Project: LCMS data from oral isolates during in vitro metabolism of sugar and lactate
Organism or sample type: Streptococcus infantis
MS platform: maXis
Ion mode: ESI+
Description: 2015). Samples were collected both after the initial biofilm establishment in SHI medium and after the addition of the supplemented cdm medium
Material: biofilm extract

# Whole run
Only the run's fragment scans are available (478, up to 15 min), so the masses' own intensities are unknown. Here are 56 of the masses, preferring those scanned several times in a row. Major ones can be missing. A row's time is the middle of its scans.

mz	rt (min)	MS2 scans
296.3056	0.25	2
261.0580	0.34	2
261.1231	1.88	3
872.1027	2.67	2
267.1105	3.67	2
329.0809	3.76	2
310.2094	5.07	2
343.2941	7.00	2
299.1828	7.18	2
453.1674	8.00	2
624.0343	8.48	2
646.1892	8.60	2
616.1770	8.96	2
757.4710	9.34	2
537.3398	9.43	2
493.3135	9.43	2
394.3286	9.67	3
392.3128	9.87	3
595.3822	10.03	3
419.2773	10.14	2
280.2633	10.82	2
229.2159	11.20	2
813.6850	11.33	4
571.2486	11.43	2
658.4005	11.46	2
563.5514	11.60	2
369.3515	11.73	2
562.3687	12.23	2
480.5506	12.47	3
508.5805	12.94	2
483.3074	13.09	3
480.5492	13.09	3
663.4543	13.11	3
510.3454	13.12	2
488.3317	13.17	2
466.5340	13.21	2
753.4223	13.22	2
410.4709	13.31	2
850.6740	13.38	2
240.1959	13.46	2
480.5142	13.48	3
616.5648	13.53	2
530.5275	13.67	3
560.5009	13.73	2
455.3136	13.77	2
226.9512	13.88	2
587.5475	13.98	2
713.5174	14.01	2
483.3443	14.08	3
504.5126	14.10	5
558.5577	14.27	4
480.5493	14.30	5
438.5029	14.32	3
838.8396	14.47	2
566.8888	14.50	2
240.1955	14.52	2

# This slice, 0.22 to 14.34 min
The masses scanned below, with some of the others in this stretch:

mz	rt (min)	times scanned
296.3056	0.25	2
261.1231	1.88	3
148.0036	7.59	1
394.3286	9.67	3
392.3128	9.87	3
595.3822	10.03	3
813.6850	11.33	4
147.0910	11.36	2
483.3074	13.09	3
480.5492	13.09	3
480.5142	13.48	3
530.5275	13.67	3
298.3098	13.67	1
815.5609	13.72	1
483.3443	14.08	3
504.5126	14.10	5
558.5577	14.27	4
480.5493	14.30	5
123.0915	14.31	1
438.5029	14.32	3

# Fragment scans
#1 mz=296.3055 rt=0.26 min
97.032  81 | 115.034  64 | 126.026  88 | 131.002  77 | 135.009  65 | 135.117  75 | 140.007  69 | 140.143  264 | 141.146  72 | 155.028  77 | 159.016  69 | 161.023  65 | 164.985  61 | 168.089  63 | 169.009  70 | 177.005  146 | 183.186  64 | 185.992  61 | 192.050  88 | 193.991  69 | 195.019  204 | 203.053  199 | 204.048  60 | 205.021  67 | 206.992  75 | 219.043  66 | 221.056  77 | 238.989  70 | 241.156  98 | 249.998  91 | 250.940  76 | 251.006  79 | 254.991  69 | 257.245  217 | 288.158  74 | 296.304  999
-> Small ions: 140.143 C9H18N+. No formula scored well. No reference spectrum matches.

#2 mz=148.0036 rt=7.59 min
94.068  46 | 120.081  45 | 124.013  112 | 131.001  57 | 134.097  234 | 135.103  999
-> Tentative composition C2H7NNaO3S+. Some main peaks are unassigned, so the spectrum may be mixed.

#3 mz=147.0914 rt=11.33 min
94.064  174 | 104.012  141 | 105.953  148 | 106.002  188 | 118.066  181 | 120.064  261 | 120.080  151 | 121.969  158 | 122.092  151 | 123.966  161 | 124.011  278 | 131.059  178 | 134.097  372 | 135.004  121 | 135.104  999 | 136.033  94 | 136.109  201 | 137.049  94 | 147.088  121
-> Precursor loses HCN to 120.080. No formula scored well. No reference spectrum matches.

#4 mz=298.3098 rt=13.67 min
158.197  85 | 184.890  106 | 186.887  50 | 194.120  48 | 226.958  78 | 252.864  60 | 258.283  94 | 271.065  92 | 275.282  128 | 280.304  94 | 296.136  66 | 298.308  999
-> Tentative composition C19H40NO+. A better scan would help confirm this.

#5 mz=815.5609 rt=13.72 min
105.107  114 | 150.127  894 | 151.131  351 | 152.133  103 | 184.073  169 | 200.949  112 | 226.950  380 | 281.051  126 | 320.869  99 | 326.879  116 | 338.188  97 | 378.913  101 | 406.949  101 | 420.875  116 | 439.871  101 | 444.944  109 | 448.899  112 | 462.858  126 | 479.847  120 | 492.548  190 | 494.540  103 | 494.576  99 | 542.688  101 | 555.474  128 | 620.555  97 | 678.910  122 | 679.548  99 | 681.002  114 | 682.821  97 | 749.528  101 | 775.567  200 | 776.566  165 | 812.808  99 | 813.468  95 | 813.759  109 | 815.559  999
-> Tentative composition C46H81NaO8P+. This ion alone may not settle the call. Some main peaks are unassigned, so the spectrum may be mixed.

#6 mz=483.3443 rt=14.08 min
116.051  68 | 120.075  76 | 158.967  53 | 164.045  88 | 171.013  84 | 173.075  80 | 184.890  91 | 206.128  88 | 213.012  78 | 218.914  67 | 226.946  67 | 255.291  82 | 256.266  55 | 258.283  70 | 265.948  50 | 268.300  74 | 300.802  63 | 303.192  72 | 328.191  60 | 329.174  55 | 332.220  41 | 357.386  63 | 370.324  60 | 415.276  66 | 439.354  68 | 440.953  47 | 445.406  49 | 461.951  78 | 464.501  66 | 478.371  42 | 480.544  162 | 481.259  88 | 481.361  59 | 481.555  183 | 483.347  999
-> Precursor loses CO2 to 439.354, C5H8 to 415.276. No formula scored well. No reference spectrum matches.

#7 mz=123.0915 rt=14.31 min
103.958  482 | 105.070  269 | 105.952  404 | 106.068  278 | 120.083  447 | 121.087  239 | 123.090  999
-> Composition C7H11N2+; not identified further. A better scan would help confirm this.

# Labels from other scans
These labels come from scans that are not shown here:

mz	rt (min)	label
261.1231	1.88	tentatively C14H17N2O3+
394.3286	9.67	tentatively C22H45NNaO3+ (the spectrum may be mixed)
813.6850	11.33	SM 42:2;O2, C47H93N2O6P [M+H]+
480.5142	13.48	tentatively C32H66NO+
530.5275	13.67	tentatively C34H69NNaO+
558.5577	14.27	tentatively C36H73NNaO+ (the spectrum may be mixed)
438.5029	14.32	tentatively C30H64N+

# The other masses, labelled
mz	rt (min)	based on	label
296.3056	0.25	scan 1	no label
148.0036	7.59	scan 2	tentatively C2H7NNaO3S+ (the spectrum may be mixed)
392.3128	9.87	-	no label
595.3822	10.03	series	probably an ethoxylated polymer, in a series with steps of C2H4O
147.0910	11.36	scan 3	no label
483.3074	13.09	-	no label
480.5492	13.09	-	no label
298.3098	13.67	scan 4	tentatively C19H40NO+
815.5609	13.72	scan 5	tentatively C46H81NaO8P+ (the spectrum may be mixed)
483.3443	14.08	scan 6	no label
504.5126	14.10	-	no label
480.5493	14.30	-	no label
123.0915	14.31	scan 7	probably C7H11N2+